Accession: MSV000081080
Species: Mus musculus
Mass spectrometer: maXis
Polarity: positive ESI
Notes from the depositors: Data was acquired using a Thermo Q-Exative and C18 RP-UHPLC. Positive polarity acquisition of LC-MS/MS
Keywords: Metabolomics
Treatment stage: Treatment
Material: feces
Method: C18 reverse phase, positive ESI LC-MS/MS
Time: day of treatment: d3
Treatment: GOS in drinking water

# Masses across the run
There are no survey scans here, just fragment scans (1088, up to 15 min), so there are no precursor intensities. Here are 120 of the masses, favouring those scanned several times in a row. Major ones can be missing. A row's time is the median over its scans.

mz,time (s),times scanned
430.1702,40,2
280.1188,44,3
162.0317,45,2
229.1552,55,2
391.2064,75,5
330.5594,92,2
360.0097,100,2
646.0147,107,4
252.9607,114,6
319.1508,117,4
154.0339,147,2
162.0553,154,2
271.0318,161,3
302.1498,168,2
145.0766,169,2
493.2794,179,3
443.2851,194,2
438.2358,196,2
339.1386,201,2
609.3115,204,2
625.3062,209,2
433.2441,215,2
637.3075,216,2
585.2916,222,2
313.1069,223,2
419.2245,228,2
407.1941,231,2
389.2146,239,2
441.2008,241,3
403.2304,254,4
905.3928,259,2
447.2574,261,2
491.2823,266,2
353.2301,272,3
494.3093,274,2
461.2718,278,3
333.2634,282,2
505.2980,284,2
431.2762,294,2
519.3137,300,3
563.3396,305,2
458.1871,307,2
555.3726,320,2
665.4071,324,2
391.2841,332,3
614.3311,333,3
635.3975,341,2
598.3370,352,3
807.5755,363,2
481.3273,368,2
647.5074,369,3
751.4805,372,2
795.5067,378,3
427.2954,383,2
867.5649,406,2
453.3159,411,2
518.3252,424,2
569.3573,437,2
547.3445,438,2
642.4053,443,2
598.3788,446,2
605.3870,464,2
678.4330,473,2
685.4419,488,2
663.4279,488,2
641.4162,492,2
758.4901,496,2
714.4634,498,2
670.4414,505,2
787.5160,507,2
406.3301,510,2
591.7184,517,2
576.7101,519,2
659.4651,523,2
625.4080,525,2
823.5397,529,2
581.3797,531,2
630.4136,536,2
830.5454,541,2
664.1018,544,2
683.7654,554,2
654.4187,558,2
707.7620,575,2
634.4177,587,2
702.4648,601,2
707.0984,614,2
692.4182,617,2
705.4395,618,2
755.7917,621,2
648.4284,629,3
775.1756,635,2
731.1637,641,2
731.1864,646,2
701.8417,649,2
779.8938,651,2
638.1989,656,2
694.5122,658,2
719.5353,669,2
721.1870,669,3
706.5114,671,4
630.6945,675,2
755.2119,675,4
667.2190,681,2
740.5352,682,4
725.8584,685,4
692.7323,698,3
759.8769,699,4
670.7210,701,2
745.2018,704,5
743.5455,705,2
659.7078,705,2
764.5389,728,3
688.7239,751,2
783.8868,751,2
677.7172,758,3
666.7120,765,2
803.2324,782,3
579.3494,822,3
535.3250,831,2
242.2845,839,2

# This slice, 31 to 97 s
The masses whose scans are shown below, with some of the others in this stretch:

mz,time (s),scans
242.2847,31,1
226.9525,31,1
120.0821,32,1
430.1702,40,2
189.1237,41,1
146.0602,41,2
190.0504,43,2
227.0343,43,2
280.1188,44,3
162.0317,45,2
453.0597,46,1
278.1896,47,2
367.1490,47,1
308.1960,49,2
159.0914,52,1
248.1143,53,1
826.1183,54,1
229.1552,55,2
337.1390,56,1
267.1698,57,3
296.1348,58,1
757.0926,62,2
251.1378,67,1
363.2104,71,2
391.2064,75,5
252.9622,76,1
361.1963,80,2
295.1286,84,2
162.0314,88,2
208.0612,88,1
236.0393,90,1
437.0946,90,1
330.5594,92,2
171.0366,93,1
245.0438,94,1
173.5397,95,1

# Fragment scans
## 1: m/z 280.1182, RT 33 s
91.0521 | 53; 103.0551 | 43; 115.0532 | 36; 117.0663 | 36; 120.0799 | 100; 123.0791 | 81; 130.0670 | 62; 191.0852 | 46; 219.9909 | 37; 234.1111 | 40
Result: Best ion formula, uncertain: C14H18NO5+.

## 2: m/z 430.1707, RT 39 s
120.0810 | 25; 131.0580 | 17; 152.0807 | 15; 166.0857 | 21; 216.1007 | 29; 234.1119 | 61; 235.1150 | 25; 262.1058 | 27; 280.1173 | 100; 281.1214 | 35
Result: Likely formula C19H27NO10 ([M+H]+, ion C19H28NO10+). (p = 0.86).
Peak formulas, by exact mass:
  120.0810 C8H10N+
  166.0857 C9H12NO2+
  216.1007 C13H14NO2+
  234.1119 C13H16NO3+
  280.1173 C14H18NO5+

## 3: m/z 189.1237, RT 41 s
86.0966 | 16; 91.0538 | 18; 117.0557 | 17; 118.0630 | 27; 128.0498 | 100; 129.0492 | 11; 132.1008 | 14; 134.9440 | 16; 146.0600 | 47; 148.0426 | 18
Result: Composition C8H17N2O3+; not identified further. A better scan would help confirm this. Some main peaks are unassigned, so the spectrum may be mixed.

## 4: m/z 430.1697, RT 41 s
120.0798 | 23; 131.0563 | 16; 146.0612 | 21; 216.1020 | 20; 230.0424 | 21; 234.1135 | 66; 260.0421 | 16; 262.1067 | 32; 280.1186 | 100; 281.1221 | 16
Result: Likely formula C19H27NO10 ([M+H]+, ion C19H28NO10+). A better scan would help confirm this. (p = 0.90).
Peak formulas, by exact mass:
  146.0612 C9H8NO+
  216.1020 C13H14NO2+
  230.0424 C9H10O7+•
  234.1135 C13H16NO3+
  262.1067 C14H16NO4+
  280.1186 C14H18NO5+

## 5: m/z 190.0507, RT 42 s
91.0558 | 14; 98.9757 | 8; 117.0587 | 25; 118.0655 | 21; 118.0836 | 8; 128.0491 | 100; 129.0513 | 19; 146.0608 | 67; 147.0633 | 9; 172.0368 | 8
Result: Likely formula C10H7NO3 ([M+H]+, ion C10H8NO3+). A better scan would help confirm this. (p = 0.89).
Peak formulas, by exact mass:
  118.0655 C8H8N+ (C2O3 lost)
  128.0491 C9H6N+ (CH2O3 lost)
  146.0608 C9H8NO+ (CO2 lost)

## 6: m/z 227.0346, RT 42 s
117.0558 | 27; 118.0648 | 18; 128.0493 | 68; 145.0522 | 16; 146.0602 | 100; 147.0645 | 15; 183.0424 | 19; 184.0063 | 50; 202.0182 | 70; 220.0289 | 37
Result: Probably not a sample metabolite as such: calcium adduct ion, CaC8H10N3ONa+. (p = 0.55)

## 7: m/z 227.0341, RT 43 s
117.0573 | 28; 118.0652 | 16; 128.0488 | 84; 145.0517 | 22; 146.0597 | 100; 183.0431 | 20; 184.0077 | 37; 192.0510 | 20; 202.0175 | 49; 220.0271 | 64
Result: Probably not a sample metabolite as such: calcium adduct ion, CaC8H10N3ONa+. (p = 0.55)

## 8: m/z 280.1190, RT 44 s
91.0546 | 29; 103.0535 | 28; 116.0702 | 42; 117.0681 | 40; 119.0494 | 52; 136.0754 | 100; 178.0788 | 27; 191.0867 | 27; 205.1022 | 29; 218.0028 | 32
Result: Best ion formula, uncertain: C14H18NO5+. A better scan would help confirm this. Some main peaks are unassigned, so the spectrum may be mixed.

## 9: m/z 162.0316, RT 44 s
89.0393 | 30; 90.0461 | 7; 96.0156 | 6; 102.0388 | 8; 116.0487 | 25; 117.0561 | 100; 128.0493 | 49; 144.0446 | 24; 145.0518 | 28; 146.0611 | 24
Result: By mass alone: 89.0393 C7H5+. No confident formula. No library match.

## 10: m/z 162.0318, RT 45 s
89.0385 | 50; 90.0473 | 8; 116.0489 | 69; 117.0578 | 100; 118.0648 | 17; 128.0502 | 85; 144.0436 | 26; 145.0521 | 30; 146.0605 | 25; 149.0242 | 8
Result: By mass alone: 89.0385 C7H5+. No confident formula. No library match.

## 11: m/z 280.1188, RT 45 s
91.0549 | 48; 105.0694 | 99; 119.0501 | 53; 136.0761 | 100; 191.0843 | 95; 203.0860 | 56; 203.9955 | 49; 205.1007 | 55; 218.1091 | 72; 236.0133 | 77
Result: Best ion formula, uncertain: C14H18NO5+. A better scan would help confirm this. Some main peaks are unassigned, so the spectrum may be mixed.

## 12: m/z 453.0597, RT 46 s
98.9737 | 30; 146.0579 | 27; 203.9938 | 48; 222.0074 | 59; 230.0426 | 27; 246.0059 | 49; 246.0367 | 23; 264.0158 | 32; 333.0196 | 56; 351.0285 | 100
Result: No confident formula. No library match.

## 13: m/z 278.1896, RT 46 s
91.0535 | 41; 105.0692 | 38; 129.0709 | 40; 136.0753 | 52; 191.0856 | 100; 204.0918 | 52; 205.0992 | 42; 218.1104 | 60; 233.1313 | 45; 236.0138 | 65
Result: Composition C20H24N+; not identified further.

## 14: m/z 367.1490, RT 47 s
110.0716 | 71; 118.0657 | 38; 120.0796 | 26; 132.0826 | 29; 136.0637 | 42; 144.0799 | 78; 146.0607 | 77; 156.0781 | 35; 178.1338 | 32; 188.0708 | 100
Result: [M+H]+ of C17H22N2O7; a weak lead is 1-beta-D-Glucopyranosyl-L-tryptophan, NC(Cc1cn(C2OC(CO)C(O)C(O)C2O)c2ccccc12)C(=O)O or something close to it. (p = 0.60).
Ranked candidates for C17H22N2O7 [M+H]+:
  1-beta-D-Glucopyranosyl-L-tryptophan, NC(Cc1cn(C2OC(CO)C(O)C(O)C2O)c2ccccc12)C(=O)O: 0.47
  O=C(O)C(Cc1c[nH]c2ccccc12)NCC(=O)C(O)C(O)C(O)CO: 0.04
  other: 0.49
Peak formulas, by exact mass:
  118.0657 C8H8N+
  136.0637 C7H8N2O+•
  144.0799 C10H10N+
  146.0607 C9H8NO+
  188.0708 C11H10NO2+

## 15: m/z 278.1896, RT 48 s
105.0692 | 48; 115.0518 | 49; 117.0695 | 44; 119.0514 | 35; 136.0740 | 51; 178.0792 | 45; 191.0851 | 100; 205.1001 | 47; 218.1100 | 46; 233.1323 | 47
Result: Composition C20H24N+; not identified further.

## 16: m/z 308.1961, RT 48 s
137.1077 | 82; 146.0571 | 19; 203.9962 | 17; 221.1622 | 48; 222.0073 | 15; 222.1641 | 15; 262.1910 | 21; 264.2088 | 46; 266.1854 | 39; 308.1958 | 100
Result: Best ion formula, uncertain: C16H26N3O3+. (p = 0.53).
Peak formulas, by exact mass:
  137.1077 C8H13N2+
  146.0571 C4H8N3O3+
  262.1910 C15H24N3O+ (CH2O2 lost)
  264.2088 C15H26N3O+ (CO2 lost)
  266.1854 C14H24N3O2+ (C2H2O lost)
  308.1958 C16H26N3O3+ (precursor)

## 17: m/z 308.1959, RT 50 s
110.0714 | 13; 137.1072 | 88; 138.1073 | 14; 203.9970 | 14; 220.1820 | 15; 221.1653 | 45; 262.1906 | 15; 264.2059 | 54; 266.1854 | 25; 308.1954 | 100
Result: Likely formula C16H25N3O3 ([M+H]+, ion C16H26N3O3+). A better scan would help confirm this. (p = 0.76).
Peak formulas, by exact mass:
  110.0714 C5H8N3+
  137.1072 C8H13N2+
  221.1653 C13H21N2O+ (C3H5NO2 lost)
  262.1906 C15H24N3O+ (CH2O2 lost)
  264.2059 C15H26N3O+ (CO2 lost)
  266.1854 C14H24N3O2+ (C2H2O lost)
  308.1954 C16H26N3O3+ (precursor)

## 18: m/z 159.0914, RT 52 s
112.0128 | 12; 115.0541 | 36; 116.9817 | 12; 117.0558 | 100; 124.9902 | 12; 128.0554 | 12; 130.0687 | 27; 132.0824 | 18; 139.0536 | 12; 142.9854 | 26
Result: Likely formula C10H10N2 ([M+H]+, ion C10H11N2+). Some main peaks are unassigned, so the spectrum may be mixed.

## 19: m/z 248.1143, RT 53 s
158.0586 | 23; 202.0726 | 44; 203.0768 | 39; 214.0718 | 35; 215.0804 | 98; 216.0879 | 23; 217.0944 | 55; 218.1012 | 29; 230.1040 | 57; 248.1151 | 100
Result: Best ion formula, uncertain: C11H14N5O2+. (p = 0.54).
Peak formulas, by exact mass:
  158.0586 C8H6N4+•
  202.0726 C9H8N5O+ (C2H6O lost)
  214.0718 C10H8N5O+
  215.0804 C10H9N5O+•
  216.0879 C10H10N5O+ (CH4O lost)
  230.1040 C11H12N5O+ (H2O lost)
  248.1151 C11H14N5O2+ (precursor)

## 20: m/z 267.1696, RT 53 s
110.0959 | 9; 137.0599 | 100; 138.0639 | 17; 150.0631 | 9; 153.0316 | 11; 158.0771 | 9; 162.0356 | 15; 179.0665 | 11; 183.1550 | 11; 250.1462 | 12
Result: Likely formula C14H22N2O3 ([M+H]+, ion C14H23N2O3+). (p = 0.78).
Ranked candidates for C14H22N2O3 [M+H]+:
  COc1cc(CCC(=O)NCCCCN)ccc1O: 0.07
  2-[butyl-[(3-hydroxy-4-methoxyphenyl)methyl]amino]acetamide, CCCCN(CC(N)=O)Cc1ccc(OC)c(O)c1: 0.03
  other: 0.90
Peak formulas, by exact mass:
  110.0959 C7H12N+
  137.0599 C8H9O2+

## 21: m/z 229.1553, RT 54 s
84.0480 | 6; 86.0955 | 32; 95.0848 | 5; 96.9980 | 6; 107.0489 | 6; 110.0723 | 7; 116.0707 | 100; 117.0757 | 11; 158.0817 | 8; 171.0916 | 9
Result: Likely formula C11H20N2O3 ([M+H]+, ion C11H21N2O3+). (p = 0.81).
Peak formulas, by exact mass:
  86.0955 C5H12N+
  95.0848 C7H11+
  107.0489 C7H7O+
  116.0707 C5H10NO2+
  158.0817 C7H12NO3+ (C4H9N lost)

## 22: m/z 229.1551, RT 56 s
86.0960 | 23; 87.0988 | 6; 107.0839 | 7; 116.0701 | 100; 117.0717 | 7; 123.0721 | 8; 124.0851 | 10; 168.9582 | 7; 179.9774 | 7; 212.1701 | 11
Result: Likely formula C11H20N2O3 ([M+H]+, ion C11H21N2O3+). (p = 0.87).
Peak formulas, by exact mass:
  86.0960 C5H12N+
  116.0701 C5H10NO2+

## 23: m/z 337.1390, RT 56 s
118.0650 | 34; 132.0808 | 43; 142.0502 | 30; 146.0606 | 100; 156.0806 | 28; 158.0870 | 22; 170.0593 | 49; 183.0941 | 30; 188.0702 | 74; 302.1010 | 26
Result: Best ion formula, uncertain: C16H21N2O6+. (p = 0.57).
Peak formulas, by exact mass:
  118.0650 C8H8N+
  132.0808 C9H10N+
  142.0502 C6H8NO3+
  146.0606 C9H8NO+
  156.0806 C11H10N+
  170.0593 C11H8NO+
  188.0702 C11H10NO2+
  302.1010 C16H16NO5+ (H2O + NH3 lost)

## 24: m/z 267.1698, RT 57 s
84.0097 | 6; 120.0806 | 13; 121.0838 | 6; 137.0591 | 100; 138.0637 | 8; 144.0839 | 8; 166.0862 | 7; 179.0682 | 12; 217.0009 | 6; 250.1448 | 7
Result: Likely formula C14H22N2O3 ([M+H]+, ion C14H23N2O3+). (p = 0.86).
Peak formulas, by exact mass:
  120.0806 C8H10N+
  137.0591 C8H9O2+
  166.0862 C9H12NO2+
  250.1448 C14H20NO3+ (NH3 lost)

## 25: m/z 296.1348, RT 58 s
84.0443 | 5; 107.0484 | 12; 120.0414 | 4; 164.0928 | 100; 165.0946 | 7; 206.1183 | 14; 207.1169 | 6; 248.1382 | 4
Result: [M+H]+ of C12H17N5O4; a weak lead is N6,N6-Dimethyladenosine, CN(C)c1ncnc2c1ncn2C1OC(CO)C(O)C1O or something close to it. (p = 0.70).
Ranked candidates for C12H17N5O4 [M+H]+:
  N6,N6-Dimethyladenosine, CN(C)c1ncnc2c1ncn2C1OC(CO)C(O)C1O: 0.38
  CN(C)c1ncnc2ncn(C3OC(CO)C(O)C3O)c12: 0.06
  n6-ethyladenosine, CCNc1ncnc2c1ncn2C1OC(CO)C(O)C1O: 0.04
  other: 0.52
Peak formulas, by exact mass:
  84.0443 C4H6NO+
  107.0484 C7H7O+
  164.0928 C7H10N5+

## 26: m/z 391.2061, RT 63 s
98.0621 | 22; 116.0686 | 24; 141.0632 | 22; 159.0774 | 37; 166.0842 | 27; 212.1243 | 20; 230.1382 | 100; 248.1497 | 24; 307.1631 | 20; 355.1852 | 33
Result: Likely formula C17H30N2O8 ([M+H]+, ion C17H31N2O8+). A better scan would help confirm this. (p = 0.84).
Ranked candidates for C17H30N2O8 [M+H]+:
  CC(C)CC(NCC(=O)C(O)C(O)C(O)CO)C(=O)N1CCCC1C(=O)O (in silico): 0.10
  CCC(C)C(NCC(=O)C(O)C(O)C(O)CO)C(=O)N1CCCC1C(=O)O (in silico): 0.03
  other: 0.87
Peak formulas, by exact mass:
  159.0774 C6H11N2O3+
  230.1382 C11H20NO4+
  248.1497 C11H22NO5+
  355.1852 C17H27N2O6+ (2 H2O lost)

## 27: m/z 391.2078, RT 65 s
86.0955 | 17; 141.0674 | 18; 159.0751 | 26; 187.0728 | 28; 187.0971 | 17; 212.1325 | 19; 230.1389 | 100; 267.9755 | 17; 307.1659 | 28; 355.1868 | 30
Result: Composition C17H31N2O8+; not identified further. A better scan would help confirm this.

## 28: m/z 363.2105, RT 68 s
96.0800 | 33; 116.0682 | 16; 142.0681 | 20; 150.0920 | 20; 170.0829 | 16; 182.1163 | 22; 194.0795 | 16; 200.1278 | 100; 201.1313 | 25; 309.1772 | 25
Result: By mass alone: 150.0920 C9H12NO+. No confident formula. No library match.

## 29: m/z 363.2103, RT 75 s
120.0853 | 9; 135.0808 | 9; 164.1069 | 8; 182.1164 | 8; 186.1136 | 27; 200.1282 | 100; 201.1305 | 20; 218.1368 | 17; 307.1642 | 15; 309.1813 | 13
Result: Best ion formula, uncertain: C16H31N2O7+. A better scan would help confirm this. (p = 0.72).
Peak formulas, by exact mass:
  135.0808 C9H11O+
  164.1069 C10H14NO+
  186.1136 C9H16NO3+
  200.1282 C10H18NO3+
  309.1813 C16H25N2O4+ (3 H2O lost)

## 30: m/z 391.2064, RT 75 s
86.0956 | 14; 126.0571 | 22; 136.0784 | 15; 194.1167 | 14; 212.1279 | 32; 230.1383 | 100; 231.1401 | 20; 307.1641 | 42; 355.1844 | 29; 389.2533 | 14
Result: Mass differences fit 2 H2O to 355.1844. By mass alone: 86.0956 C5H12N+. Tentative formulas, best first: C17H31N2O8+ 0.10. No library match.

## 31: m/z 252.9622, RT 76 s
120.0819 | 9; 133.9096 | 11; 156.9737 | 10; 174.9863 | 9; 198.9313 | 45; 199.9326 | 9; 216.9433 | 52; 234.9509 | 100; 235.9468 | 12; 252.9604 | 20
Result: Likely inorganic or metal-containing ion. A better scan would help confirm this. (p = 0.78)

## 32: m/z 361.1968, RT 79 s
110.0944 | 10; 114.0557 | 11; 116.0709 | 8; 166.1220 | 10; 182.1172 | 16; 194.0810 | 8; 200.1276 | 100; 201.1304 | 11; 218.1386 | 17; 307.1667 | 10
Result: Best ion formula, uncertain: C16H29N2O7+. (p = 0.55).
Peak formulas, by exact mass:
  114.0557 C5H8NO2+
  116.0709 C5H10NO2+
  166.1220 C10H16NO+
  182.1172 C10H16NO2+
  194.0810 C10H12NO3+
  200.1276 C10H18NO3+
  218.1386 C10H20NO4+
  307.1667 C16H23N2O4+ (3 H2O lost)

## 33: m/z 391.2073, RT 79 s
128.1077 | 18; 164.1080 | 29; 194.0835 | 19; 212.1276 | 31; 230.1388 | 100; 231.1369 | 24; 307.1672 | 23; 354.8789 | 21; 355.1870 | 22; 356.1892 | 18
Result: Mass differences fit 2 H2O to 355.1870. By mass alone: 164.1080 C10H14NO+, 128.1077 C7H14NO+. No confident formula. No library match.

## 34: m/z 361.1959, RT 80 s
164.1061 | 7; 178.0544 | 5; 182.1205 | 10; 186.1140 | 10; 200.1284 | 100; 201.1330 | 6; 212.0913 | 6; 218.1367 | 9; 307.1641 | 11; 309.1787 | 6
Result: Best ion formula, uncertain: C16H29N2O7+. A better scan would help confirm this. (p = 0.87).
Peak formulas, by exact mass:
  164.1061 C10H14NO+
  200.1284 C10H18NO3+
  212.0913 C10H14NO4+
  307.1641 C16H23N2O4+ (3 H2O lost)

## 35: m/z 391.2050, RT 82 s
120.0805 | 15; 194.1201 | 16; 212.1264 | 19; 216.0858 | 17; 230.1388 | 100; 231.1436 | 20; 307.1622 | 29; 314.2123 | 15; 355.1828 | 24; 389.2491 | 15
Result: Mass differences fit 2 H2O to 355.1828. By mass alone: 120.0805 C8H10N+. No confident formula. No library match.

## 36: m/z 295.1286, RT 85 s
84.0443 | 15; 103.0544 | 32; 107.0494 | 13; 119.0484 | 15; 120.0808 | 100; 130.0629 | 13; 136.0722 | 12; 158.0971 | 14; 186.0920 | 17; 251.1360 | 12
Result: [M+H]+ of C14H18N2O5; best candidate, uncertain: Glutamylphenylalanine, NC(CCC(=O)NC(Cc1ccccc1)C(=O)O)C(=O)O. (p = 0.58).
Ranked candidates for C14H18N2O5 [M+H]+:
  Glutamylphenylalanine, NC(CCC(=O)NC(Cc1ccccc1)C(=O)O)C(=O)O: 0.58
  Gaburedin A, O=C(O)CCCNC(=O)NC(Cc1ccccc1)C(=O)O: 0.05
  other: 0.37
Peak formulas, by exact mass:
  84.0443 C4H6NO+
  103.0544 C8H7+
  107.0494 C7H7O+
  119.0484 C8H7O+
  120.0808 C8H10N+
  158.0971 C11H12N+
  186.0920 C12H12NO+

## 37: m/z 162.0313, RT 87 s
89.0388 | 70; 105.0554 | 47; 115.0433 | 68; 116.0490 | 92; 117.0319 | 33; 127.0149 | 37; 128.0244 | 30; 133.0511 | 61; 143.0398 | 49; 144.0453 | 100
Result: By mass alone: 89.0388 C7H5+. No confident formula. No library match.

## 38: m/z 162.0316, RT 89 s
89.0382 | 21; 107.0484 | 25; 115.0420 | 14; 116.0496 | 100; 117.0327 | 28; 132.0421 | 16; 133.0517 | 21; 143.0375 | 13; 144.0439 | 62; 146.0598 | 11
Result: By mass alone: 89.0382 C7H5+. No confident formula. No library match.

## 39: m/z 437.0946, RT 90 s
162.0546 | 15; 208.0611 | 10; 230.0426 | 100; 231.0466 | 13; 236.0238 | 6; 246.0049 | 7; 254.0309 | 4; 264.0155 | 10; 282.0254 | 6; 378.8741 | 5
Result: Best ion formula, uncertain: C20H18N2NaO8+. A better scan would help confirm this. (p = 0.83).
Peak formulas, by exact mass:
  162.0546 C9H8NO2+
  208.0611 C10H10NO4+
  230.0426 C10H9NNaO4+
  254.0309 C10H8NO7+
  264.0155 C11H6NO7+
  282.0254 C11H8NO8+

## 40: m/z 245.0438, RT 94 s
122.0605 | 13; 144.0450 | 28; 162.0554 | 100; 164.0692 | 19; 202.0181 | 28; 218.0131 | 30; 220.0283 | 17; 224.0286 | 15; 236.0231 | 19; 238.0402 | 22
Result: Probably not a sample metabolite as such: calcium adduct ion, CaC7H13N2O5+. (p = 0.69)

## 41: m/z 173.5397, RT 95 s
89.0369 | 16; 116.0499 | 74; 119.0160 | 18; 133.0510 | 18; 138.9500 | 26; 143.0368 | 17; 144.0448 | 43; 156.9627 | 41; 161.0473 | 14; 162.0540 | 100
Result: No confident formula. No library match.

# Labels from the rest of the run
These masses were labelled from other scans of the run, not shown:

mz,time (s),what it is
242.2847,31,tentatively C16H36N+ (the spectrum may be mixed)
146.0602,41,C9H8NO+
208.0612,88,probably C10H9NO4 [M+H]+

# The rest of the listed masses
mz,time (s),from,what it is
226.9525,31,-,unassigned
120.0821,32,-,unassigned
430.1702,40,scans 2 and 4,probably C19H27NO10 [M+H]+
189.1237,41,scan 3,probably C8H17N2O3+ (the spectrum may be mixed)
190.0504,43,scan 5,probably C10H7NO3 [M+H]+
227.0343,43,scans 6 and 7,probably a calcium adduct ion
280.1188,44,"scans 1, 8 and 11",tentatively C14H18NO5+
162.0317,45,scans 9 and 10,unassigned
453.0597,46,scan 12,unassigned
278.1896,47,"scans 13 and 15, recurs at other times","probably C20H24N+ (perhaps background, or a peak's tail)"
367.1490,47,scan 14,"tentatively 1-beta-D-Glucopyranosyl-L-tryptophan or an isomer, C17H22N2O7 [M+H]+"
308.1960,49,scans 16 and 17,probably C16H25N3O3 [M+H]+
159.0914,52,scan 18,probably C10H10N2 [M+H]+ (the spectrum may be mixed)
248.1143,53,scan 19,tentatively C11H14N5O2+
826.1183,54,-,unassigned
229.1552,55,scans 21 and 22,probably C11H20N2O3 [M+H]+
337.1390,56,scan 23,tentatively C16H21N2O6+
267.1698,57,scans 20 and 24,probably C14H22N2O3 [M+H]+
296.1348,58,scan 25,"tentatively N6,N6-Dimethyladenosine or an isomer, C12H17N5O4 [M+H]+"
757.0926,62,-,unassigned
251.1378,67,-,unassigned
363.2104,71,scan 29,tentatively C16H31N2O7+
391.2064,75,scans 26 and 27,probably C17H30N2O8 [M+H]+
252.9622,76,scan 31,probably an inorganic or metal-containing ion
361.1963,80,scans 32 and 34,tentatively C16H29N2O7+
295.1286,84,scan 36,"tentatively Glutamylphenylalanine, C14H18N2O5 [M+H]+"
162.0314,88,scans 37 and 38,unassigned
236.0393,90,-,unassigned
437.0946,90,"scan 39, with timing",probably [2M+Na]+ of the molecule that gives 208.0612 (C10H9NO4)
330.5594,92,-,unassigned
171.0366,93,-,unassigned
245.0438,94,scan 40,probably a calcium adduct ion
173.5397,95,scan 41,unassigned

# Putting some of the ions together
- At 88 s, 2 masses probably come from one molecule, C10H9NO4: 208.0612 [M+H]+ and 437.0946 [2M+Na]+.